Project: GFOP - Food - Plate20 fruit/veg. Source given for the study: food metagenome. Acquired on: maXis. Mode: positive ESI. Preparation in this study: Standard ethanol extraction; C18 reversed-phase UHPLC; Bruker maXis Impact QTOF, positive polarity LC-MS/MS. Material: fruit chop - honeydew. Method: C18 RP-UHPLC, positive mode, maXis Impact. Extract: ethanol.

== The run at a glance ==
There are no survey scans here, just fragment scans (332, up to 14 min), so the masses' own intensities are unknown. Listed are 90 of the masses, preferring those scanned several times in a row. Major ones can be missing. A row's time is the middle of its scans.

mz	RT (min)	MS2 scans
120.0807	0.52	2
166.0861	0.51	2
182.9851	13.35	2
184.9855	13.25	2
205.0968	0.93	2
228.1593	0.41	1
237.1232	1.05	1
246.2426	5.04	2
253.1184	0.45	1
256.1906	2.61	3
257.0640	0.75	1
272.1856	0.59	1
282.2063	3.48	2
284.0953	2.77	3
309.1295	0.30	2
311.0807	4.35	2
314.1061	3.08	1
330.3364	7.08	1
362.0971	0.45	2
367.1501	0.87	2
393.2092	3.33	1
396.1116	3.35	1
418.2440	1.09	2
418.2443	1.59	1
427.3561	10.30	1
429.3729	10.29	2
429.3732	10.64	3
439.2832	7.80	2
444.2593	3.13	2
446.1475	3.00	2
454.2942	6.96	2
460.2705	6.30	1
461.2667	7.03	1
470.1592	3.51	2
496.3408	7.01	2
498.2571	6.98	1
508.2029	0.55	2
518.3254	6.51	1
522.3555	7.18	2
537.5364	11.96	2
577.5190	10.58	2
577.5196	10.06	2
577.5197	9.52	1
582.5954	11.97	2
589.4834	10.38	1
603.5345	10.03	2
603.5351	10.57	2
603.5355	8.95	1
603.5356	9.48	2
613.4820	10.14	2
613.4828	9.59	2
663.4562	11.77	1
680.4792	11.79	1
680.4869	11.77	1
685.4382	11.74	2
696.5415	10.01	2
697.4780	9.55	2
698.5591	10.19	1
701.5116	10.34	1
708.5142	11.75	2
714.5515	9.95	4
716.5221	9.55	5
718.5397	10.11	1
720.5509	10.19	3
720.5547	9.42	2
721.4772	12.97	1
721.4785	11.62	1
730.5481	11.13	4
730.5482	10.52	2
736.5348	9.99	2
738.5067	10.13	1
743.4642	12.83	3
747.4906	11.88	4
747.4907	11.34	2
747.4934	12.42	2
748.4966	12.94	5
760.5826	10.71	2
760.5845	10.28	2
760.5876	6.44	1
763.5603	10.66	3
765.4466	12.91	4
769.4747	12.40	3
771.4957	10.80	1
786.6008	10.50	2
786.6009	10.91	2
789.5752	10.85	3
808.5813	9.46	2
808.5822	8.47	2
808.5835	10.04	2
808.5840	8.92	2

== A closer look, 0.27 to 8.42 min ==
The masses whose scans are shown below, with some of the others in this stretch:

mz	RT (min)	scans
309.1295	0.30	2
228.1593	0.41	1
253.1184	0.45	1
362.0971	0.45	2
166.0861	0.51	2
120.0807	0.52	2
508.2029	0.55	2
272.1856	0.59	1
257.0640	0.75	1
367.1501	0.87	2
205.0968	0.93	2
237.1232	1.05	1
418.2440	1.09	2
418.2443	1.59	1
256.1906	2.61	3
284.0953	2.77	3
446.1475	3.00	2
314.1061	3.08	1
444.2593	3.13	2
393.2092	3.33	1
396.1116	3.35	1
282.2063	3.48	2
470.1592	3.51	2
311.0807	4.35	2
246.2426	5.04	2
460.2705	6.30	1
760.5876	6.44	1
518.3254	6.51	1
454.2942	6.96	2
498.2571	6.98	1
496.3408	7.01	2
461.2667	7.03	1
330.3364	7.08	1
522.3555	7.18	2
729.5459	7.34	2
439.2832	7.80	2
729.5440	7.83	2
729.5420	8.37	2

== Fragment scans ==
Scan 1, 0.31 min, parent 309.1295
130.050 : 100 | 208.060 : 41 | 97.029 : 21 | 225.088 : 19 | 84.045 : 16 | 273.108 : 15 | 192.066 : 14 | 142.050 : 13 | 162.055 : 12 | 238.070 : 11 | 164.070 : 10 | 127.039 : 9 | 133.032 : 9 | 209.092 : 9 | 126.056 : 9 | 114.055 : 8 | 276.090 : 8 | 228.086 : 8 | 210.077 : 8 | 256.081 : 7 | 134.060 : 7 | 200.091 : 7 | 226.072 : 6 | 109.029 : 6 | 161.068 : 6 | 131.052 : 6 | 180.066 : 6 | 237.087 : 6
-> Likely formula C11H20N2O8 ([M+H]+, ion C11H21N2O8+). Likely class: Carboxylic acids and derivatives.
Peaks:
- m/z 84.045 C4H6NO+
- m/z 97.029 C5H5O2+
- m/z 109.029 C6H5O2+
- m/z 114.055 C5H8NO2+ (C6H13NO6 lost)
- m/z 126.056 C6H8NO2+ (C5H13NO6 lost)
- m/z 127.039 C6H7O3+ (C5H14N2O5 lost)
- m/z 130.050 C5H8NO3+ (C6H13NO5 lost)
- m/z 134.060 C8H8NO+
- m/z 142.050 C6H8NO3+ (C5H13NO5 lost)
- m/z 162.055 C9H8NO2+
- m/z 164.070 C9H10NO2+
- m/z 180.066 C9H10NO3+
- m/z 192.066 C10H10NO3+
- m/z 200.091 C9H14NO4+ (C2H7NO4 lost)
- m/z 208.060 C10H10NO4+
- m/z 209.092 C10H13N2O3+
- m/z 210.077 C10H12NO4+
- m/z 225.088 C10H13N2O4+
- m/z 226.072 C10H12NO5+
- m/z 228.086 C10H14NO5+
- m/z 237.087 C11H13N2O4+
- m/z 238.070 C11H12NO5+
- m/z 256.081 C11H14NO6+ (2 H2O + NH3 lost)
- m/z 273.108 C11H17N2O6+ (2 H2O lost)
Possible structures for C11H20N2O8 [M+H]+ (probability):
- NC(=O)CCC(NCC(=O)C(O)C(O)C(O)CO)C(=O)O (45%)
- NC(=O)CCC(NC(C=O)C(O)C(O)C(O)CO)C(=O)O (in silico) (3%)
- something else (52%)

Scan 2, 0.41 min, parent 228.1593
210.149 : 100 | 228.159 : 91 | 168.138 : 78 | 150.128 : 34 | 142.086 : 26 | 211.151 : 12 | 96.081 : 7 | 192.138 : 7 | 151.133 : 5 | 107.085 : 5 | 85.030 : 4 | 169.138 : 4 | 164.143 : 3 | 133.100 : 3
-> Likely formula C12H21NO3 ([M+H]+, ion C12H22NO3+).
Peaks:
- m/z 96.081 C6H10N+ (C6H12O3 lost)
- m/z 107.085 C8H11+ (C4H11NO3 lost)
- m/z 142.086 C7H12NO2+ (C5H10O lost)
- m/z 150.128 C10H16N+ (C2H6O3 lost)
- m/z 168.138 C10H18NO+ (C2H4O2 lost)
- m/z 192.138 C12H18NO+ (2 H2O lost)
- m/z 210.149 C12H20NO2+ (H2O lost)
- m/z 228.159 C12H22NO3+ precursor

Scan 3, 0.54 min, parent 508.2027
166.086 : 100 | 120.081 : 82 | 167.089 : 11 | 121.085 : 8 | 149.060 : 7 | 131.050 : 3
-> Small ions: 120.081 C8H10N+. Tentative formulas, best first: C25H34NO8S+, score 0.09.

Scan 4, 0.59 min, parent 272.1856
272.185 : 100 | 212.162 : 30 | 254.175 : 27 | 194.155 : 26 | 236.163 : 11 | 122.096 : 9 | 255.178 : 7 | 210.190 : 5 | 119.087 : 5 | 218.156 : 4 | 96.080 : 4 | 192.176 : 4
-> Likely formula C14H25NO4 ([M+H]+, ion C14H26NO4+).
Peaks:
- m/z 96.080 C6H10N+ (C8H16O4 lost)
- m/z 119.087 C9H11+
- m/z 122.096 C8H12N+ (C6H14O4 lost)
- m/z 194.155 C12H20NO+ (C2H6O3 lost)
- m/z 236.163 C14H22NO2+ (2 H2O lost)
- m/z 254.175 C14H24NO3+ (H2O lost)
- m/z 272.185 C14H26NO4+ precursor

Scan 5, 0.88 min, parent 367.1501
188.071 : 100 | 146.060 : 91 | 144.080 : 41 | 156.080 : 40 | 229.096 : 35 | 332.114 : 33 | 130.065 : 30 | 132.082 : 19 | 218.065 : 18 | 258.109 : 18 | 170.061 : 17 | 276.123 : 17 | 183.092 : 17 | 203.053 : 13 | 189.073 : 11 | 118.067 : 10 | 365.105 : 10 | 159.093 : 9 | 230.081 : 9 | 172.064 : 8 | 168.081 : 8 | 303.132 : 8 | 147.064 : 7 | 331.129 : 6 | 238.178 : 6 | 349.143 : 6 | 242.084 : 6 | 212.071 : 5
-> Formula C17H22N2O7, ion [M+H]+. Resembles 1-beta-D-Glucopyranosyl-L-tryptophan (NC(Cc1cn(C2OC(CO)C(O)C(O)C2O)c2ccccc12)C(=O)O) but not peak for peak; possibly an isomer.
Peaks:
- m/z 130.065 C9H8N+
- m/z 132.082 C9H10N+
- m/z 144.080 C10H10N+
- m/z 146.060 C9H8NO+
- m/z 156.080 C11H10N+
- m/z 168.081 C12H10N+ (C5H13NO7 lost)
- m/z 183.092 C12H11N2+ (C5H12O7 lost)
- m/z 188.071 C11H10NO2+ (C6H13NO5 lost)
- m/z 218.065 C8H12NO6+ (C9H11NO lost)
- m/z 229.096 C13H13N2O2+ (C4H10O5 lost)
- m/z 230.081 C13H12NO3+ (C4H11NO4 lost)
- m/z 258.109 C12H18O6+•
- m/z 276.123 C15H18NO4+ (C2H5NO3 lost)
- m/z 332.114 C17H18NO6+ (H2O + NH3 lost)

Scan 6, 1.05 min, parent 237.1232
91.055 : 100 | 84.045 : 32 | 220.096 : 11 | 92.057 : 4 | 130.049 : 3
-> Likely formula C12H16N2O3 ([M+H]+, ion C12H17N2O3+). Likely class: Carboxylic acids and derivatives.
Peaks:
- m/z 84.045 C4H6NO+ (C8H11NO2 lost)
- m/z 91.055 C7H7+ (C5H10N2O3 lost)
- m/z 220.096 C12H14NO3+ (NH3 lost)
Possible structures for C12H16N2O3 [M+H]+ (probability):
- 5-amino-2-(benzylamino)-5-oxopentanoic acid, NC(=O)CCC(NCc1ccccc1)C(=O)O (35%)
- something else (65%)

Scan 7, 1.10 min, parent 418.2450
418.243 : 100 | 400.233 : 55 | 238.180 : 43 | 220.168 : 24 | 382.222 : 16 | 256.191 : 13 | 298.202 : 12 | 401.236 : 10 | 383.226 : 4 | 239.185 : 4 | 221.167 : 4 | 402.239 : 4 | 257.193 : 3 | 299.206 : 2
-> Likely formula C20H35NO8 ([M+H]+, ion C20H36NO8+).
Peaks:
- m/z 220.168 C14H22NO+ (C6H14O7 lost)
- m/z 238.180 C14H24NO2+ (C6H12O6 lost)
- m/z 256.191 C14H26NO3+ (C6H10O5 lost)
- m/z 298.202 C16H28NO4+ (C4H8O4 lost)
- m/z 382.222 C20H32NO6+ (2 H2O lost)
- m/z 400.233 C20H34NO7+ (H2O lost)
- m/z 418.243 C20H36NO8+ precursor

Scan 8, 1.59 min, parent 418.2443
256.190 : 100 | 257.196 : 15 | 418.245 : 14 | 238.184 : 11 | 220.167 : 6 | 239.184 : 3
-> Likely formula C20H35NO8 ([M+H]+, ion C20H36NO8+).
Peaks:
- m/z 256.190 C14H26NO3+ (C6H10O5 lost)
- m/z 418.245 C20H36NO8+ precursor

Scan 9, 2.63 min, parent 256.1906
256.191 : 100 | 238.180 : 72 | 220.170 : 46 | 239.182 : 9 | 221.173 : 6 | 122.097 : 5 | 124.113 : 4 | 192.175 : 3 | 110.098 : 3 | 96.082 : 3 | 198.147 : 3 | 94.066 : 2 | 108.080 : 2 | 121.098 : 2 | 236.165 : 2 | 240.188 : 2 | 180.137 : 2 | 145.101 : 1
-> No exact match. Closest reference: delta-Undecalactone, CCCCCCC1CCCC(=O)O1 ([M+H]+ 185.1536), shifted by +71.0371 (+C3H5NO). Likely C14H25NO3, observed as [M+H]+. The link is tentative.
Peaks:
- m/z 220.170 C14H22NO+ (2 H2O lost)
- m/z 238.180 C14H24NO2+ (H2O lost)
- m/z 256.191 C14H26NO3+ precursor

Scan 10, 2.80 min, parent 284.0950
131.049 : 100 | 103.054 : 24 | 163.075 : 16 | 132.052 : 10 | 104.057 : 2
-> Ion formula C13H18NO4S+; adduct and structure open. Likely class: Carboxylic acids and derivatives.
Peaks:
- m/z 103.054 C8H7+ (C5H11NO4S lost)
- m/z 131.049 C9H7O+ (C4H11NO3S lost)
- m/z 163.075 C10H11O2+ (C3H7NO2S lost)

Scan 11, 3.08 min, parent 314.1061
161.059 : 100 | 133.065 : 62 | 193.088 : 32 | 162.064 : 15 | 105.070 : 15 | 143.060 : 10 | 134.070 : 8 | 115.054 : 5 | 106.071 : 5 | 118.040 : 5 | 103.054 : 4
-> Ion formula C14H20NO5S+; adduct and structure open.
Peaks:
- m/z 103.054 C8H7+
- m/z 105.070 C8H9+
- m/z 115.054 C9H7+ (C5H13NO5S lost)
- m/z 133.065 C9H9O+ (C5H11NO4S lost)
- m/z 161.059 C10H9O2+ (C4H11NO3S lost)

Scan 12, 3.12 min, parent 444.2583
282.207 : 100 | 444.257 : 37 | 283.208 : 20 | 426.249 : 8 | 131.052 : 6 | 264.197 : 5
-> Ion formula probably C22H38NO8+.
Peaks:
- m/z 264.197 C16H26NO2+ (C6H12O6 lost)
- m/z 282.207 C16H28NO3+ (C6H10O5 lost)
- m/z 426.249 C22H36NO7+ (H2O lost)
- m/z 444.257 C22H38NO8+ precursor

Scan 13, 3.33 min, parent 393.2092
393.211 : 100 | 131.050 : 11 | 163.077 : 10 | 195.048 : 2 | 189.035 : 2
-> Ion formula C16H34NaO9+; adduct and structure open. Another ion of the same compound would help confirm this.

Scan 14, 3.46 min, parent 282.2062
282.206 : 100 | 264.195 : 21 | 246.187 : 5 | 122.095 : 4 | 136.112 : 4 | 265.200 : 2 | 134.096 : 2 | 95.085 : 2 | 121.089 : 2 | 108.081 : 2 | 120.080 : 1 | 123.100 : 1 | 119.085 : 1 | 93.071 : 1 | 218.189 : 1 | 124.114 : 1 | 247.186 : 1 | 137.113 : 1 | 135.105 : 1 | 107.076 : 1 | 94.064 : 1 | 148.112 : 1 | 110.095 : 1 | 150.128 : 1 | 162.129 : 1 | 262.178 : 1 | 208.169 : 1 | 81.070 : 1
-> Likely formula C16H27NO3 ([M+H]+, ion C16H28NO3+).
Peaks:
- m/z 95.085 C7H11+ (C9H17NO3 lost)
- m/z 108.081 C7H10N+ (C9H18O3 lost)
- m/z 119.085 C9H11+ (C7H17NO3 lost)
- m/z 120.080 C8H10N+ (C8H18O3 lost)
- m/z 134.096 C9H12N+ (C7H16O3 lost)
- m/z 136.112 C9H14N+ (C7H14O3 lost)
- m/z 218.189 C15H24N+ (CH2O2 + H2O lost)
- m/z 246.187 C16H24NO+ (2 H2O lost)
- m/z 264.195 C16H26NO2+ (H2O lost)
- m/z 282.206 C16H28NO3+ precursor

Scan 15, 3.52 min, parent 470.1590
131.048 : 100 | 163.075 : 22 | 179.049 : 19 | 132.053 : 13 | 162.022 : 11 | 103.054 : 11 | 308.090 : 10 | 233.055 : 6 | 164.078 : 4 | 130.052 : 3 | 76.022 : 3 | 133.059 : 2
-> Likely formula C20H27N3O8S ([M+H]+, ion C20H28N3O8S+).
Peaks:
- m/z 103.054 C8H7+
- m/z 131.048 C9H7O+
- m/z 162.022 C5H8NO3S+
- m/z 163.075 C10H11O2+
- m/z 233.055 C11H9N2O4+
Possible structures for C20H27N3O8S [M+H]+ (probability):
- COc1cc(C=CCSCC(NC(=O)CCC(N)C(=O)O)C(=O)NCC(=O)O)ccc1O (23%)
- COc1cc(C=CCNC(CCC(=O)NC(CS)C(=O)NCC(=O)O)C(=O)O)ccc1O (in silico) (5%)
- something else (72%)

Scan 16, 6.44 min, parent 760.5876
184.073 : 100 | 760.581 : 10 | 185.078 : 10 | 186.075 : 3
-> Likely formula C42H82NO8P ([M+H]+, ion C42H83NO8P+). Likely class: Glycerophospholipids.
Peaks:
- m/z 184.073 C5H15NO4P+
- m/z 760.581 C42H83NO8P+ precursor

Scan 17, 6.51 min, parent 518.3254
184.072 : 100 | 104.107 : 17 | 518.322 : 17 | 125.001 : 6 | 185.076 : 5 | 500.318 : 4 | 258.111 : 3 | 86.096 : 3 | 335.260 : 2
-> LPC 18:3, C26H48NO7P, [M+H]+; lysophosphatidylcholine by its class-specific fragments. Double-bond position and branching are not determined.
Peaks:
- m/z 104.107 C5H14NO+
- m/z 125.001 C2H6O4P+
- m/z 184.072 C5H15NO4P+
- m/z 518.322 C26H49NO7P+ precursor

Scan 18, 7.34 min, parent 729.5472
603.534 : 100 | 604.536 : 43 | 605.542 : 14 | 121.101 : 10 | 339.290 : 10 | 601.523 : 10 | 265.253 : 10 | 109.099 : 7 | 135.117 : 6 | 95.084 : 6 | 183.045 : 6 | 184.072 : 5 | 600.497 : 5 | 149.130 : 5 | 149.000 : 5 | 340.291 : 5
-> Likely formula C41H77O8P ([M+H]+, ion C41H78O8P+). Likely class: Glycerophospholipids.
Peaks:
- m/z 121.101 C9H13+
- m/z 135.117 C10H15+
- m/z 149.000 C4H6O4P+
- m/z 183.045 C12H7O2+
- m/z 339.290 C21H39O3+
- m/z 601.523 C39H69O4+
- m/z 603.534 C39H71O4+ (C2H7O4P lost)

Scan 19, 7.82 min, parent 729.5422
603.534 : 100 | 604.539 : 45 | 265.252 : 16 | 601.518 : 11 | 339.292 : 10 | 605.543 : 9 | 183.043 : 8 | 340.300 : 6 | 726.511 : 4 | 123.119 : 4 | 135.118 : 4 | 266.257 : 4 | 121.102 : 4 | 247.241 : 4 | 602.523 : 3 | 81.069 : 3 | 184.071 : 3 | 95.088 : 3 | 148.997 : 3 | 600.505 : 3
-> Likely formula C41H77O8P ([M+H]+, ion C41H78O8P+). Likely class: Glycerophospholipids.
Peaks:
- m/z 135.118 C10H15+
- m/z 601.518 C39H69O4+
- m/z 603.534 C39H71O4+ (C2H7O4P lost)

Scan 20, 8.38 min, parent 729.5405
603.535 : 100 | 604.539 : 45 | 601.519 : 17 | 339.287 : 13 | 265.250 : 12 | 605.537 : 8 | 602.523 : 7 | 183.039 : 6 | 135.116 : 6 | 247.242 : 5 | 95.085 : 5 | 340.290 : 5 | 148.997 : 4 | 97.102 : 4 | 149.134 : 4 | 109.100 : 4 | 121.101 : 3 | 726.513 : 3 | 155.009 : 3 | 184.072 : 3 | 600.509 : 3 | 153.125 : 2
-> Likely formula C41H77O8P ([M+H]+, ion C41H78O8P+). Likely class: Glycerophospholipids.
Peaks:
- m/z 95.085 C7H11+
- m/z 97.102 C7H13+
- m/z 135.116 C10H15+
- m/z 149.134 C11H17+
- m/z 247.242 C18H31+
- m/z 339.287 C21H39O3+
- m/z 601.519 C39H69O4+
- m/z 603.535 C39H71O4+ (C2H7O4P lost)

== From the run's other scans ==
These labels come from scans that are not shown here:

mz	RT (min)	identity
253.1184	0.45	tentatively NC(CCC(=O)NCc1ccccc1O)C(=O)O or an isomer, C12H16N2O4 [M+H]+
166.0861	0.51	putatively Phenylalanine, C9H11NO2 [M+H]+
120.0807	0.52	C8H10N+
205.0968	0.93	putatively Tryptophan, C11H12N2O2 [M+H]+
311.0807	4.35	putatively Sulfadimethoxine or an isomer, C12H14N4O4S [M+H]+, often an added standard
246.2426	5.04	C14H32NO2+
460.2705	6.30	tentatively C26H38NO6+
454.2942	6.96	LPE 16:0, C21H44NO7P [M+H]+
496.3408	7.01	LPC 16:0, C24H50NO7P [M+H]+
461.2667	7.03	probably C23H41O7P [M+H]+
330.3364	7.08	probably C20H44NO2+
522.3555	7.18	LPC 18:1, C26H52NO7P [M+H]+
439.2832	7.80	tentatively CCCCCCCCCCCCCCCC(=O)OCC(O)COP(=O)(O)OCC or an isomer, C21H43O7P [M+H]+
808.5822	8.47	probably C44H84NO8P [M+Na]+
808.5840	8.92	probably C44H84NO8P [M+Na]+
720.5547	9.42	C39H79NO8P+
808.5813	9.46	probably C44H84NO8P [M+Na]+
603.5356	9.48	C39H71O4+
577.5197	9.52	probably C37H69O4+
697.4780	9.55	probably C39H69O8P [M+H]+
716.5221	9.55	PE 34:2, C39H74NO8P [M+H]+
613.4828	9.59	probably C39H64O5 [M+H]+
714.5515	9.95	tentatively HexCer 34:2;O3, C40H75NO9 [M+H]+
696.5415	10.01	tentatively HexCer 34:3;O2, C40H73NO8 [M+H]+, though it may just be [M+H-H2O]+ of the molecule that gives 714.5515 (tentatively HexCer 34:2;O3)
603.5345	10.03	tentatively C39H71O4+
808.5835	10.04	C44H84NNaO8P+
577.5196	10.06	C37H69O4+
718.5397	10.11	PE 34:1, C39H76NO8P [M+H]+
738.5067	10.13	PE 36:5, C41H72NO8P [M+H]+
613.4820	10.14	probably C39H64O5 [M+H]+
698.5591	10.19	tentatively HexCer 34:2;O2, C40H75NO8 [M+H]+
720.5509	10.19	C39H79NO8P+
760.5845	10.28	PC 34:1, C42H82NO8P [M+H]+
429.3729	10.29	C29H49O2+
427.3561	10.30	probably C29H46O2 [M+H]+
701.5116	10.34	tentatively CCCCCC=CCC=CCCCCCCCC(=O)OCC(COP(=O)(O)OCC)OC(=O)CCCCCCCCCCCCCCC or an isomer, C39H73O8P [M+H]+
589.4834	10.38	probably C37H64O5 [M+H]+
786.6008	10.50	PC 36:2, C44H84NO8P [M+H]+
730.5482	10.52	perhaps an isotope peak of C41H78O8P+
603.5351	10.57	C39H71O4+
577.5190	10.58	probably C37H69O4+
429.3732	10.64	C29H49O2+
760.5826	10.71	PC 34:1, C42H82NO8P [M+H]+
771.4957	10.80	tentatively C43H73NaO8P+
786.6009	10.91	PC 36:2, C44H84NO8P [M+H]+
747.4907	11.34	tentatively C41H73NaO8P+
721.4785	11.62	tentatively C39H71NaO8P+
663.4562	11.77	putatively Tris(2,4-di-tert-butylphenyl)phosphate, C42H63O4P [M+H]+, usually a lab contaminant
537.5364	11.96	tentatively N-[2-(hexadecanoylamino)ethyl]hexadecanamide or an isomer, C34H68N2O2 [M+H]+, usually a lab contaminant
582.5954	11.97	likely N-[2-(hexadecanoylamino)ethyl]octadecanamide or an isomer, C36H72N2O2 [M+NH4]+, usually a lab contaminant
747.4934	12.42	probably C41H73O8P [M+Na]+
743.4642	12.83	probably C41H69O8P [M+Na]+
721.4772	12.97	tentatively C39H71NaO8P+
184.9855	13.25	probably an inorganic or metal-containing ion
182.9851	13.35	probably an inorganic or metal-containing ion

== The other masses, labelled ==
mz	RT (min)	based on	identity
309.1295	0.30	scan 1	probably C11H20N2O8 [M+H]+
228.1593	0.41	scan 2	probably C12H21NO3 [M+H]+
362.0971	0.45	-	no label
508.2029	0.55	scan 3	no label
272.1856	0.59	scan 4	probably C14H25NO4 [M+H]+
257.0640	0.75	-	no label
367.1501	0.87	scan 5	tentatively 1-beta-D-Glucopyranosyl-L-tryptophan or an isomer, C17H22N2O7 [M+H]+
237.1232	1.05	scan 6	probably C12H16N2O3 [M+H]+
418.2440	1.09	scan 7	probably C20H35NO8 [M+H]+
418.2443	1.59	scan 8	probably C20H35NO8 [M+H]+
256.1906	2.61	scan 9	probably C14H25NO3 [M+H]+
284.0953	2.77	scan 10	C13H18NO4S+
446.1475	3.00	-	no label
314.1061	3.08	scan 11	C14H20NO5S+
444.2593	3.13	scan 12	tentatively C22H38NO8+
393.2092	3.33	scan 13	probably C16H34NaO9+
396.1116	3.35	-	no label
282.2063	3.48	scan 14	probably C16H27NO3 [M+H]+
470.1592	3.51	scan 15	probably C20H27N3O8S [M+H]+
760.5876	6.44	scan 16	probably C42H82NO8P [M+H]+
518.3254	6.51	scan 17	LPC 18:3, C26H48NO7P [M+H]+
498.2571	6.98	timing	probably [M+2Na-H]+ of the molecule that gives 454.2942 (LPE 16:0)
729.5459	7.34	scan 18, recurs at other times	probably C41H77O8P [M+H]+ (perhaps background, or a peak's tail)
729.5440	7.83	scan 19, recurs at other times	probably C41H77O8P [M+H]+ (perhaps background, or a peak's tail)
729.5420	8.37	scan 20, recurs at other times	probably C41H77O8P [M+H]+ (perhaps background, or a peak's tail)
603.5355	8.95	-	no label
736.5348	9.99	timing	probably [M+Na]+ of the molecule that gives 714.5515 (tentatively HexCer 34:2;O3)
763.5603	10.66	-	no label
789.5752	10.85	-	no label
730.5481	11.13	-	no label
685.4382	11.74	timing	probably [M+Na]+ of the molecule that gives 663.4562 (putatively Tris(2,4-di-tert-butylphenyl)phosphate), usually a lab contaminant
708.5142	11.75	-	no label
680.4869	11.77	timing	probably [M+NH4]+ of the molecule that gives 663.4562 (putatively Tris(2,4-di-tert-butylphenyl)phosphate), usually a lab contaminant
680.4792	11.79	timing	probably [M+NH4]+ of the molecule that gives 663.4562 (putatively Tris(2,4-di-tert-butylphenyl)phosphate), usually a lab contaminant
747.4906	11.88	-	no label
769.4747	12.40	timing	probably [M+2Na-H]+ of the molecule that gives 747.4934 (C41H73O8P)
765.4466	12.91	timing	probably [M+2Na-H]+ of the molecule that gives 743.4642 (C41H69O8P)
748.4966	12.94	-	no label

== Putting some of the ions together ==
- At 6.96 min, 2 masses probably come from one molecule, LPE 16:0 (C21H44NO7P): 454.2942 [M+H]+ and 498.2571 [M+2Na-H]+.
- At 9.95 min, 2 masses probably come from one molecule, tentatively HexCer 34:2;O3 (C40H75NO9): 714.5515 [M+H]+ and 736.5348 [M+Na]+.
- At 11.77 min, 4 masses probably come from one molecule, putatively Tris(2,4-di-tert-butylphenyl)phosphate (C42H63O4P), usually a lab contaminant: 663.4562 [M+H]+, 685.4382 [M+Na]+, 680.4792 [M+NH4]+ and 680.4869 [M+NH4]+.
- At 12.42 min, 2 masses probably come from one molecule, C41H73O8P: 747.4934 [M+Na]+ and 769.4747 [M+2Na-H]+.
- At 12.83 min, 2 masses probably come from one molecule, C41H69O8P: 743.4642 [M+Na]+ and 765.4466 [M+2Na-H]+.